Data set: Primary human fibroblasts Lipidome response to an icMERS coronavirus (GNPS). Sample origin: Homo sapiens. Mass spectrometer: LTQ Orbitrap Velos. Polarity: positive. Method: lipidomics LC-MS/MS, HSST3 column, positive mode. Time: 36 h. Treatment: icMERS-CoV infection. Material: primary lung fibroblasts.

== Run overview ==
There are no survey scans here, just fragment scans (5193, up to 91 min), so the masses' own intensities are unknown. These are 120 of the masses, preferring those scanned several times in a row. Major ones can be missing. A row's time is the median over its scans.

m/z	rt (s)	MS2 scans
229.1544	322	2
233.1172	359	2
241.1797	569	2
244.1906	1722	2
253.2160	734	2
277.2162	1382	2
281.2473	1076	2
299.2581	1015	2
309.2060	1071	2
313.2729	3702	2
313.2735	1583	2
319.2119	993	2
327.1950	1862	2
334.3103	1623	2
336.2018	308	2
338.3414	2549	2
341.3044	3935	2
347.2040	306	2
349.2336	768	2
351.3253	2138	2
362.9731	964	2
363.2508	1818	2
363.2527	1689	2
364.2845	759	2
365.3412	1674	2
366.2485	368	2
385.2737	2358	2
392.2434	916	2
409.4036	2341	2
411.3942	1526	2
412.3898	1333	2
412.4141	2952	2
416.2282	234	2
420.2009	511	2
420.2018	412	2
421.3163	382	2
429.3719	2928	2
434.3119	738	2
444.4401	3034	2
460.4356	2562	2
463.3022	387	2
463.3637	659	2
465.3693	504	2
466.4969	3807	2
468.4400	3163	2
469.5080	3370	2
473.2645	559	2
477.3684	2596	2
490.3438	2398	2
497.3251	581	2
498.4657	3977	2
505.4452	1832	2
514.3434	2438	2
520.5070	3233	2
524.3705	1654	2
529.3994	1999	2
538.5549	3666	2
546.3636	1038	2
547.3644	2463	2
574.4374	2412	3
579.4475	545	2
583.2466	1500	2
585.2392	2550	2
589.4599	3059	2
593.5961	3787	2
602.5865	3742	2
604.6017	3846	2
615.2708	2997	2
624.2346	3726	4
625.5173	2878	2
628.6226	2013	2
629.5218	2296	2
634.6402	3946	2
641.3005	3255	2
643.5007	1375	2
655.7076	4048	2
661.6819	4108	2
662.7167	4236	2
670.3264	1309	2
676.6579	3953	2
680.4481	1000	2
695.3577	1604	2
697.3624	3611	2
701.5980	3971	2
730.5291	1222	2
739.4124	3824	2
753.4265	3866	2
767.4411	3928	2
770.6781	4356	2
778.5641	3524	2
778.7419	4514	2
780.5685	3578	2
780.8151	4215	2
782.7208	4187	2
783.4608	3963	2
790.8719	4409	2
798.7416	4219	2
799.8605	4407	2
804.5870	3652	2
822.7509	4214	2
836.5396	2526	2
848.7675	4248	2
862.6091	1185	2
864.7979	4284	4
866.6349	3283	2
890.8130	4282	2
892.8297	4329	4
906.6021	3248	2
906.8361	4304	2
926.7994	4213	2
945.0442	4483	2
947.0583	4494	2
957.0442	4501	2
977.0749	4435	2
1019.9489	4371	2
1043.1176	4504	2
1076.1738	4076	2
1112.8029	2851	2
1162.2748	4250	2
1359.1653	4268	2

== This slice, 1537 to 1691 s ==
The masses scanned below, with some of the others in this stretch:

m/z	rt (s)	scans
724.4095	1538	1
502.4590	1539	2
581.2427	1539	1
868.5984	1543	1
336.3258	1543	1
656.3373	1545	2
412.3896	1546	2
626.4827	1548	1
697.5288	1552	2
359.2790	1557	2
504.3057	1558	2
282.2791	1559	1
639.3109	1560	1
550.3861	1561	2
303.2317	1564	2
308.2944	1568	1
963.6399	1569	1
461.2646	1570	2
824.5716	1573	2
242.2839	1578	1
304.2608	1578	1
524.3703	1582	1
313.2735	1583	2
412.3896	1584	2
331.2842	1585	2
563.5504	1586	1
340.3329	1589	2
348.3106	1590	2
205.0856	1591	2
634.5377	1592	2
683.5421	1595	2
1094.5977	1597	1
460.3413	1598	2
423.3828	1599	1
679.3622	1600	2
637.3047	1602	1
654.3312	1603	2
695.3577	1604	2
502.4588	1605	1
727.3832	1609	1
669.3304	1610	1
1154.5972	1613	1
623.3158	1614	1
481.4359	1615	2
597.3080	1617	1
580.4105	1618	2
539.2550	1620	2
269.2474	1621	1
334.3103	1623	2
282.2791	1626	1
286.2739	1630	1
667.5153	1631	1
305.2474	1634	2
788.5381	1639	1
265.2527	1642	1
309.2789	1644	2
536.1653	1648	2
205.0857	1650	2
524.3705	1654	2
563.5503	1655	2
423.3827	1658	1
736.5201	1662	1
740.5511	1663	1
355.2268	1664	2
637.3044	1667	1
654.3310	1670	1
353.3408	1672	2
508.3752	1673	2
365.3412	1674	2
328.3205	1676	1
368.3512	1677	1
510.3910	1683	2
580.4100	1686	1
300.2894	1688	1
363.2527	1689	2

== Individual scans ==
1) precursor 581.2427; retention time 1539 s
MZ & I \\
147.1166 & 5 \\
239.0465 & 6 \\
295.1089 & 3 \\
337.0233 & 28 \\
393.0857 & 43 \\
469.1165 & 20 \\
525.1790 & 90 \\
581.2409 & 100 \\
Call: Mass differences fit C4H8 to 525.1790. Small ions: 147.1166 C11H15+. Formula: undetermined. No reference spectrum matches.

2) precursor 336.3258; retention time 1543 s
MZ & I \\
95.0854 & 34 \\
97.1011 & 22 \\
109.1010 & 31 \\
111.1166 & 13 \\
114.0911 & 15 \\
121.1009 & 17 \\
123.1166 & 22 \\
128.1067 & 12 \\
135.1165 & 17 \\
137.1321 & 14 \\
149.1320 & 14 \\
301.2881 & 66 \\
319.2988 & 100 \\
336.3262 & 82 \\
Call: A weak lead: FA 22:2 amide, C22H41NO, [M+H]+. Estimated probability 0.81.
Fragment ions: m/z 95.0854 C7H11+; m/z 97.1011 C7H13+; m/z 109.1010 C8H13+; m/z 111.1166 C8H15+; m/z 114.0911 C6H12NO+; m/z 121.1009 C9H13+; m/z 123.1166 C9H15+; m/z 128.1067 C7H14NO+; m/z 135.1165 C10H15+; m/z 137.1321 C10H17+; m/z 149.1320 C11H17+; m/z 301.2881 C22H37+; m/z 319.2988 C22H39O+; m/z 336.3262 C22H42NO+ (precursor)

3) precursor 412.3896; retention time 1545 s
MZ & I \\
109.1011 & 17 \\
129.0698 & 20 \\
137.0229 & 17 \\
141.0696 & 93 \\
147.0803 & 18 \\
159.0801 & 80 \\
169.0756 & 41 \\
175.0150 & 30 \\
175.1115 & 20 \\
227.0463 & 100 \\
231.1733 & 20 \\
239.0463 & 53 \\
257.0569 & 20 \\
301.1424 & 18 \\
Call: Small ions: 141.0696 C11H9+, 129.0698 C10H9+, 109.1011 C8H13+. Formula: undetermined. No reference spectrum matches.

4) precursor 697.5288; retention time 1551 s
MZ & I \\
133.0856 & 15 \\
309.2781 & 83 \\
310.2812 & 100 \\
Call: Best ion formula, uncertain: C36H74NO11+. The selected precursor is its M+1 isotope peak.

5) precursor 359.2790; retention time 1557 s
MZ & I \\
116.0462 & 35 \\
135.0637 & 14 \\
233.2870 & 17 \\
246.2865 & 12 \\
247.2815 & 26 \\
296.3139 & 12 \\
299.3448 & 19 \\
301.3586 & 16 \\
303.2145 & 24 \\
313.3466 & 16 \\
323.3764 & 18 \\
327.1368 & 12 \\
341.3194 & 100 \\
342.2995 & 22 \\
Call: Best ion formula, uncertain: C20H39O5+. Another ion of the same compound would help confirm this.

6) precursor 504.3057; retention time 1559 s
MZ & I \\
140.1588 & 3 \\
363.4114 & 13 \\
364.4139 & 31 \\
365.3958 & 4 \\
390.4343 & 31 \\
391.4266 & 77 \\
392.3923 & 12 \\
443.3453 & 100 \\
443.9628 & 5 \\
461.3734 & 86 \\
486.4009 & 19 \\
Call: Composition C23H48NNaO7P+; not identified further. This scan alone may not settle the call. Some main peaks are unassigned, so the spectrum may be mixed.

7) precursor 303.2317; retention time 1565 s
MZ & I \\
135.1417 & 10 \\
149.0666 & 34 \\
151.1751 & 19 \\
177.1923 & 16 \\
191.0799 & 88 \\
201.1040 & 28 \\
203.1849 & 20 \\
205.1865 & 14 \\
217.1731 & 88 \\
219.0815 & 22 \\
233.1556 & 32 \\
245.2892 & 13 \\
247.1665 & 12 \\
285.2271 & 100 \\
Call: Best ion formula, uncertain: C20H31O2+. Some main peaks are unassigned, so the spectrum may be mixed.

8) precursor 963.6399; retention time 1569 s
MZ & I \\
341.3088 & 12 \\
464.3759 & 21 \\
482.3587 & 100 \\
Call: A weak lead: LPE 18:0, C23H48NO7P, [2M+H]+. Another ion of the same compound would help confirm this. Estimated probability 0.55.

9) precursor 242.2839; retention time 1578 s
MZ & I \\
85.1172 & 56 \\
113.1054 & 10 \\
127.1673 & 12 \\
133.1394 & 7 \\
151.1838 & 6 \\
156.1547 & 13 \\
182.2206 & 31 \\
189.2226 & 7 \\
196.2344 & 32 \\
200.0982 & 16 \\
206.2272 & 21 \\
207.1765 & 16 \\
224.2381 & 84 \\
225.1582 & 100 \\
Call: Composition C16H36N+; not identified further.

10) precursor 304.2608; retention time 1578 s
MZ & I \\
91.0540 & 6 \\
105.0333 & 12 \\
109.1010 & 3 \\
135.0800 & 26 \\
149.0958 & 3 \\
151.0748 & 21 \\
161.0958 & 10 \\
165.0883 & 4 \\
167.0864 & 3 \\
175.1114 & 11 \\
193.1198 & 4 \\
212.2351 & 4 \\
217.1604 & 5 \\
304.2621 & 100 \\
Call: Best ion formula, uncertain: C20H34NO+. Estimated probability 0.72.
Fragment ions: m/z 91.0540 C7H7+; m/z 105.0333 C7H5O+; m/z 109.1010 C8H13+; m/z 135.0800 C9H11O+; m/z 149.0958 C10H13O+; m/z 161.0958 C11H13O+; m/z 175.1114 C12H15O+; m/z 212.2351 C14H30N+; m/z 304.2621 C20H34NO+ (precursor)

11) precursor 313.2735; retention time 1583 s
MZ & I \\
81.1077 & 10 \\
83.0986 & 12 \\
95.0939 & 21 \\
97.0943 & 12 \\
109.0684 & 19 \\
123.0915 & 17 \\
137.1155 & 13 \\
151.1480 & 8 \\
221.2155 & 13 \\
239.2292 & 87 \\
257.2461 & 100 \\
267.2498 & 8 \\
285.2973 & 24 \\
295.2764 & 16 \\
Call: Best ion formula, uncertain: C19H37O3+.

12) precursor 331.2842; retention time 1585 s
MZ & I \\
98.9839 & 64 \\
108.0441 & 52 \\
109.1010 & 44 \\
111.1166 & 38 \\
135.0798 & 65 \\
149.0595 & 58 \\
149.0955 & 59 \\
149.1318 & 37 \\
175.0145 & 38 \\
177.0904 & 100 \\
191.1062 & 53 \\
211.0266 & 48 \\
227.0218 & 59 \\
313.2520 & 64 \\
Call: Best ion formula, uncertain: C19H39O4+.

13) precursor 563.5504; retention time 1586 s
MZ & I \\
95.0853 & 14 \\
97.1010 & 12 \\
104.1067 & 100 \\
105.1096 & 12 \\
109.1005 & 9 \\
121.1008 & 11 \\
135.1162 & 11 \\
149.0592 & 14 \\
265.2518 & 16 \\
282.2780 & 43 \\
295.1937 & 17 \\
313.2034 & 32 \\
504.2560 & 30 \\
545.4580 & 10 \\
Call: Best ion formula, uncertain: C36H71N2O2+. This scan alone may not settle the call. Estimated probability 0.69.
Fragment ions: m/z 95.0853 C7H11+; m/z 97.1010 C7H13+; m/z 104.1067 C5H14NO+; m/z 109.1005 C8H13+; m/z 121.1008 C9H13+; m/z 135.1162 C10H15+; m/z 149.0592 C9H9O2+; m/z 265.2518 C18H33O+; m/z 282.2780 C18H36NO+

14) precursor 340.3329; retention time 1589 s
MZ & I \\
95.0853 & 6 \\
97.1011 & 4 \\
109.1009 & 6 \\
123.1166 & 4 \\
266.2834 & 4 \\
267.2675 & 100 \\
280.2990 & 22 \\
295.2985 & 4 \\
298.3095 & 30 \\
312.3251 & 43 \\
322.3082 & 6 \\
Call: Small ions: 109.1009 C8H13+, 95.0853 C7H11+. Formula candidates: C20H42N3O+ 0.18. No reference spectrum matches.

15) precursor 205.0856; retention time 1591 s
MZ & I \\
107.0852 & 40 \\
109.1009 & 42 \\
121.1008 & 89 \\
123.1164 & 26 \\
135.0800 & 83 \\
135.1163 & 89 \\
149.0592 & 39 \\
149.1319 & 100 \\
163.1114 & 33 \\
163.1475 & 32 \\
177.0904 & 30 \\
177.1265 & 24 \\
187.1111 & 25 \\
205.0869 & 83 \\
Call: Composition C12H13O3+; not identified further.

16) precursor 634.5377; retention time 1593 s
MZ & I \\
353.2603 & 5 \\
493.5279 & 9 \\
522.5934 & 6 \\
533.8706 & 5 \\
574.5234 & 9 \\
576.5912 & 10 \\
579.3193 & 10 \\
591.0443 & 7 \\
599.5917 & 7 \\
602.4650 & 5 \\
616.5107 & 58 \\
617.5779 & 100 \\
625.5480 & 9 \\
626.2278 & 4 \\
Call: Best ion formula, uncertain: C39H72NO5+. This scan alone may not settle the call.

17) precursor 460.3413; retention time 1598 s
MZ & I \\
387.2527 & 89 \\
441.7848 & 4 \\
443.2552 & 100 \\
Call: Best ion formula, uncertain: C28H46NO4+. This scan alone may not settle the call. Some main peaks are unassigned, so the spectrum may be mixed.

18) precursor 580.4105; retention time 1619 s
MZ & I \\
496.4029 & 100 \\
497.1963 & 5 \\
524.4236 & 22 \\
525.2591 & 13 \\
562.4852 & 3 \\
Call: Formula candidates: C33H59NO5P+ 0.10. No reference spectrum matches.

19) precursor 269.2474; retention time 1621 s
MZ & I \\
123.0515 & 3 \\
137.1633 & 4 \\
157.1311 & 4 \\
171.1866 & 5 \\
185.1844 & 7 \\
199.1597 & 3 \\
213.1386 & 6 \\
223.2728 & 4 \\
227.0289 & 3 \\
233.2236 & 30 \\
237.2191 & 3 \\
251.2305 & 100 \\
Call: Best ion formula, uncertain: C17H33O2+. Some main peaks are unassigned, so the spectrum may be mixed.

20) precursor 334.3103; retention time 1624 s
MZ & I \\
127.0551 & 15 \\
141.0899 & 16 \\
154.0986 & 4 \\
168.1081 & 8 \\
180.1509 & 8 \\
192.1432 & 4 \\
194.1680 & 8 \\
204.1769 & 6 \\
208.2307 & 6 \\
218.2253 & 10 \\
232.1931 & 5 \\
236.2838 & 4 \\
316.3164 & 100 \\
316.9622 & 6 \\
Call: Composition C22H40NO+; not identified further. This scan alone may not settle the call. Some main peaks are unassigned, so the spectrum may be mixed.

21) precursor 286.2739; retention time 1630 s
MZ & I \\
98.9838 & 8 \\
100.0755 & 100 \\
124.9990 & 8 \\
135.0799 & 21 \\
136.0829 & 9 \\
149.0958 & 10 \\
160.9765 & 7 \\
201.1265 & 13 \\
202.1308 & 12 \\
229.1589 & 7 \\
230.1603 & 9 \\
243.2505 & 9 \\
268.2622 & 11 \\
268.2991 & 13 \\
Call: Likely formula C17H35NO2 ([M+H]+, ion C17H36NO2+). Estimated probability 0.84.
Fragment ions: m/z 100.0755 C5H10NO+; m/z 268.2622 C17H34NO+

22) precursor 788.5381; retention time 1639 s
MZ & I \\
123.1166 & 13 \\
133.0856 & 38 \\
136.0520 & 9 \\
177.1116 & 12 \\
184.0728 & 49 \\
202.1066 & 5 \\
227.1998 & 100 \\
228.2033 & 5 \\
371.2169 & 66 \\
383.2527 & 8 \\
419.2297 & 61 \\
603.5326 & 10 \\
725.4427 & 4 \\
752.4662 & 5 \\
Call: Probably PS 36:2, C42H78NO10P, as [M+H]+. Estimated probability 0.78.
Fragment ions: m/z 123.1166 C9H15+; m/z 184.0728 C5H15NO4P+; m/z 202.1066 C9H16NO4+; m/z 227.1998 C14H27O2+; m/z 371.2169 C16H36O7P+; m/z 383.2527 C18H40O6P+; m/z 603.5326 C39H71O4+

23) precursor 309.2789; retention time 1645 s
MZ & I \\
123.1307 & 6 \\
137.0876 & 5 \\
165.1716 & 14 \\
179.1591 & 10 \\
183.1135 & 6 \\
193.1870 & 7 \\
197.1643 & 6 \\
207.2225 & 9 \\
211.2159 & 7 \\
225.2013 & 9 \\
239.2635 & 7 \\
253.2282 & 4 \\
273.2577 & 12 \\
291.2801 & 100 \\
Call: Composition C20H37O2+; not identified further. This scan alone may not settle the call. Some main peaks are unassigned, so the spectrum may be mixed.

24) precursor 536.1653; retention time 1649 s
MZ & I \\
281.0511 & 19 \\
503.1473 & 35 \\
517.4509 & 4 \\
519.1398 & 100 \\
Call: Reads as siloxane background ion. This scan alone may not settle the call. Estimated probability 0.93.

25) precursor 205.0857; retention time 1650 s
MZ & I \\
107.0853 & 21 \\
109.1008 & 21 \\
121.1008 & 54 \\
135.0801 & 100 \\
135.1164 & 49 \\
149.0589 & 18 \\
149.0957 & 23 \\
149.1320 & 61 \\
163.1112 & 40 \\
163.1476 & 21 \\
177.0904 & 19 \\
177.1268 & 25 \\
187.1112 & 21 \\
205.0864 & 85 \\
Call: Composition C12H13O3+; not identified further.

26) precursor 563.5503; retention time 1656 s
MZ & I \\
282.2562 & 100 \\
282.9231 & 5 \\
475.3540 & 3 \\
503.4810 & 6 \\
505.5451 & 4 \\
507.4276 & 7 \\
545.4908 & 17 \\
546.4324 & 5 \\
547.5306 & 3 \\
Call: Best ion formula, uncertain: C36H71N2O2+. This scan alone may not settle the call. Estimated probability 0.62.
Fragment ions: m/z 503.4810 C34H63O2+

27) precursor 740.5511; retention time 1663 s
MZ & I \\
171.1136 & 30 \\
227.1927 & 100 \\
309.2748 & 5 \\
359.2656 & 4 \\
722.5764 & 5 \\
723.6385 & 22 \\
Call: Best ion formula, uncertain: C38H78NO12+. This scan alone may not settle the call. Some main peaks are unassigned, so the spectrum may be mixed.

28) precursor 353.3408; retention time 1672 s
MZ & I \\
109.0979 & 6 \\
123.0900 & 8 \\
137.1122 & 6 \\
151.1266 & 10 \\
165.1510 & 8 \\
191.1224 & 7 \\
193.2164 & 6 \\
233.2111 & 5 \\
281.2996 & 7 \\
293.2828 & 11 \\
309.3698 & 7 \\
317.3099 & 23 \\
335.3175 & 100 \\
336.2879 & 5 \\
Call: Composition C23H45O2+; not identified further. This scan alone may not settle the call. Some main peaks are unassigned, so the spectrum may be mixed.

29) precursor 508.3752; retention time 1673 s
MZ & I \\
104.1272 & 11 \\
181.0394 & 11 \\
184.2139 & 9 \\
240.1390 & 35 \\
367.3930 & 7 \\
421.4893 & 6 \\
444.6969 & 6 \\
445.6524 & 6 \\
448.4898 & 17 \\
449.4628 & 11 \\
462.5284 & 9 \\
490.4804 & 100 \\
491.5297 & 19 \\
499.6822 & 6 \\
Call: Best ion formula, uncertain: C26H55NO6P+.

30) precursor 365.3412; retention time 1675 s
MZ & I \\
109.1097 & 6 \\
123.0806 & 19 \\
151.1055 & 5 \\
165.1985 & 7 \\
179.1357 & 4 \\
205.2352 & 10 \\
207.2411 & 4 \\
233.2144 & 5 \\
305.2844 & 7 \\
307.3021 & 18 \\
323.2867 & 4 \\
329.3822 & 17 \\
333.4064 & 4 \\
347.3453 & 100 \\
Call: Composition C24H45O2+; not identified further. This scan alone may not settle the call. Some main peaks are unassigned, so the spectrum may be mixed.

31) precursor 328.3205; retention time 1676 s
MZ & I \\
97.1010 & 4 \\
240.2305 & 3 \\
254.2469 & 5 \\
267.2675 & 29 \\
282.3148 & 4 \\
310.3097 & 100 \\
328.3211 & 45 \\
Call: Tentatively NAE 18:0, CCCCCCCCCCCCCCCCCC(=O)NCCO or a related isomer (C20H41NO2, [M+H]+). Estimated probability 0.57.
Fragment ions: m/z 97.1010 C7H13+; m/z 254.2469 C16H32NO+; m/z 267.2675 C18H35O+; m/z 310.3097 C20H40NO+; m/z 328.3211 C20H42NO2+ (precursor)
Structure candidates for C20H41NO2 [M+H]+, most likely first: 18% NAE 18:0, CCCCCCCCCCCCCCCCCC(=O)NCCO; 7% N-(hydroxymethyl)-N-methyloctadecanamide, CCCCCCCCCCCCCCCCCC(=O)N(C)CO; 75% something else

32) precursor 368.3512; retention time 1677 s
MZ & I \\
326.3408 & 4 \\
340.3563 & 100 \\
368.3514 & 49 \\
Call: Best ion formula, uncertain: C23H46NO2+. Estimated probability 0.81.
Fragment ions: m/z 340.3563 C22H46NO+; m/z 368.3514 C23H46NO2+ (precursor)

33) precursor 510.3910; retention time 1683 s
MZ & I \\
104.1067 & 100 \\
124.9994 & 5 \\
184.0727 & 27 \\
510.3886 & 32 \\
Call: Probably LPC O-18:0, C26H56NO6P, as [M+H]+. Estimated probability 0.76.
Fragment ions: m/z 104.1067 C5H14NO+; m/z 124.9994 C2H6O4P+; m/z 184.0727 C5H15NO4P+; m/z 510.3886 C26H57NO6P+ (precursor)

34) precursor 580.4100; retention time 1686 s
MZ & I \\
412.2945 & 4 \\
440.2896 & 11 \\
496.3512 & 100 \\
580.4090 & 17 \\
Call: Best ion formula, uncertain: C35H54N3O4+. Estimated probability 0.64.
Fragment ions: m/z 440.2896 C26H38N3O3+; m/z 496.3512 C30H46N3O3+; m/z 580.4090 C35H54N3O4+ (precursor)

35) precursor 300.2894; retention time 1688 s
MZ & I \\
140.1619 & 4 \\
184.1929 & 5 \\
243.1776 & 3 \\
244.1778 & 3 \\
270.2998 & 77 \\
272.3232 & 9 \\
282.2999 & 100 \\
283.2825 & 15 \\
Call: Composition C18H38NO2+; not identified further.

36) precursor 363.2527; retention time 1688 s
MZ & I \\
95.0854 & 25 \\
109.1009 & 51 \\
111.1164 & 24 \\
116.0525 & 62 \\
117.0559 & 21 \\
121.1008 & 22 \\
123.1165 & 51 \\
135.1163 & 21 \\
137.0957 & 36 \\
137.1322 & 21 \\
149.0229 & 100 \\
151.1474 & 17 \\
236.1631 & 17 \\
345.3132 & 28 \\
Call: Likely Diheptyl phthalate, CCCCCCCOC(=O)c1ccccc1C(=O)OCCCCCCC or a close isomer (C22H34O4, [M+H]+). Estimated probability 0.81.
Fragment ions: m/z 95.0854 C7H11+; m/z 109.1009 C8H13+; m/z 111.1164 C8H15+; m/z 121.1008 C9H13+; m/z 123.1165 C9H15+; m/z 135.1163 C10H15+; m/z 137.0957 C9H13O+; m/z 137.1322 C10H17+; m/z 149.0229 C8H5O3+; m/z 151.1474 C11H19+
Structure candidates for C22H34O4 [M+H]+, most likely first: 32% Diheptyl phthalate, CCCCCCCOC(=O)c1ccccc1C(=O)OCCCCCCC; 68% something else

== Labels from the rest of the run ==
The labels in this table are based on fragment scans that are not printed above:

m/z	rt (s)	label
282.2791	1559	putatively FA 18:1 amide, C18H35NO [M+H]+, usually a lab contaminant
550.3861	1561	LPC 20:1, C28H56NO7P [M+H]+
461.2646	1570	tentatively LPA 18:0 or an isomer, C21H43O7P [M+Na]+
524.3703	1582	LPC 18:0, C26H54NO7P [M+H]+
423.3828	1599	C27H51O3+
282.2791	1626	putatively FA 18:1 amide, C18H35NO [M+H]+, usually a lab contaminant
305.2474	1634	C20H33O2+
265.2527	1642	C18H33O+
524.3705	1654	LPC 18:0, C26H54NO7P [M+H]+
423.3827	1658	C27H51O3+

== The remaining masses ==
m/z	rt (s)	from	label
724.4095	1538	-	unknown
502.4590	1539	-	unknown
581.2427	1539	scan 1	unknown
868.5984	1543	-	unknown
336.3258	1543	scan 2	tentatively FA 22:2 amide, C22H41NO [M+H]+, usually a lab contaminant
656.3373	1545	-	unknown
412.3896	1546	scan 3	unknown
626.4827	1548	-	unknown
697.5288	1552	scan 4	perhaps an isotope peak of C36H74NO11+
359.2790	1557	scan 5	tentatively C20H39O5+
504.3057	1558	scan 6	probably C23H48NNaO7P+ (the spectrum may be mixed)
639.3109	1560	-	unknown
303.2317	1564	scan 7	tentatively C20H31O2+ (the spectrum may be mixed)
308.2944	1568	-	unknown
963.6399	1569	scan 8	tentatively LPE 18:0, C23H48NO7P [2M+H]+
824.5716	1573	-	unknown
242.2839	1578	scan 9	probably C16H36N+
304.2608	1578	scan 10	tentatively C20H34NO+
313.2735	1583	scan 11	tentatively C19H37O3+
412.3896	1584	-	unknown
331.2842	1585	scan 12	tentatively C19H39O4+
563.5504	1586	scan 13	tentatively C36H71N2O2+
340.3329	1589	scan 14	unknown
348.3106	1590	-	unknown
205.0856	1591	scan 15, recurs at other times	probably C12H13O3+ (perhaps background, or a peak's tail)
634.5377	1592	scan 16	tentatively C39H72NO5+
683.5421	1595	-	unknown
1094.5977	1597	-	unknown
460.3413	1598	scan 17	tentatively C28H46NO4+ (the spectrum may be mixed)
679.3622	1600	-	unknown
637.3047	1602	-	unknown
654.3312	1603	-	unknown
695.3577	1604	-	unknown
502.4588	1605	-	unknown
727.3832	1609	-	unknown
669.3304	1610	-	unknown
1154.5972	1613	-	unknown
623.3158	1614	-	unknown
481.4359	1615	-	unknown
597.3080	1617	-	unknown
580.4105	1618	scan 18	unknown
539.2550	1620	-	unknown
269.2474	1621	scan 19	tentatively C17H33O2+ (the spectrum may be mixed)
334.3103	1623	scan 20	probably C22H40NO+ (the spectrum may be mixed)
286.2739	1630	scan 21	probably C17H35NO2 [M+H]+
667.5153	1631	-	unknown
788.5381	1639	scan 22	likely PS 36:2, C42H78NO10P [M+H]+
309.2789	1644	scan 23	probably C20H37O2+ (the spectrum may be mixed)
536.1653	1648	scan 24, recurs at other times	probably a siloxane background ion (perhaps background, or a peak's tail)
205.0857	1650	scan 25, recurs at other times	probably C12H13O3+ (perhaps background, or a peak's tail)
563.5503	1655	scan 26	tentatively C36H71N2O2+
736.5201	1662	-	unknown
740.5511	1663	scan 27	tentatively C38H78NO12+ (the spectrum may be mixed)
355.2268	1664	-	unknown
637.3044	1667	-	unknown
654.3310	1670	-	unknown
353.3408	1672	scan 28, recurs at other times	probably C23H45O2+ (the spectrum may be mixed) (perhaps background, or a peak's tail)
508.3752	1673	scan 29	tentatively C26H55NO6P+
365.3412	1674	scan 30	probably C24H45O2+ (the spectrum may be mixed)
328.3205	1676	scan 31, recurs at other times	tentatively NAE 18:0 or an isomer, C20H41NO2 [M+H]+ (perhaps background, or a peak's tail)
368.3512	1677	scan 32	tentatively C23H46NO2+
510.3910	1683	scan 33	likely LPC O-18:0, C26H56NO6P [M+H]+
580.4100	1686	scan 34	tentatively C35H54N3O4+
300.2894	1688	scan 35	probably C18H38NO2+
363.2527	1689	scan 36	likely Diheptyl phthalate or an isomer, C22H34O4 [M+H]+, usually a lab contaminant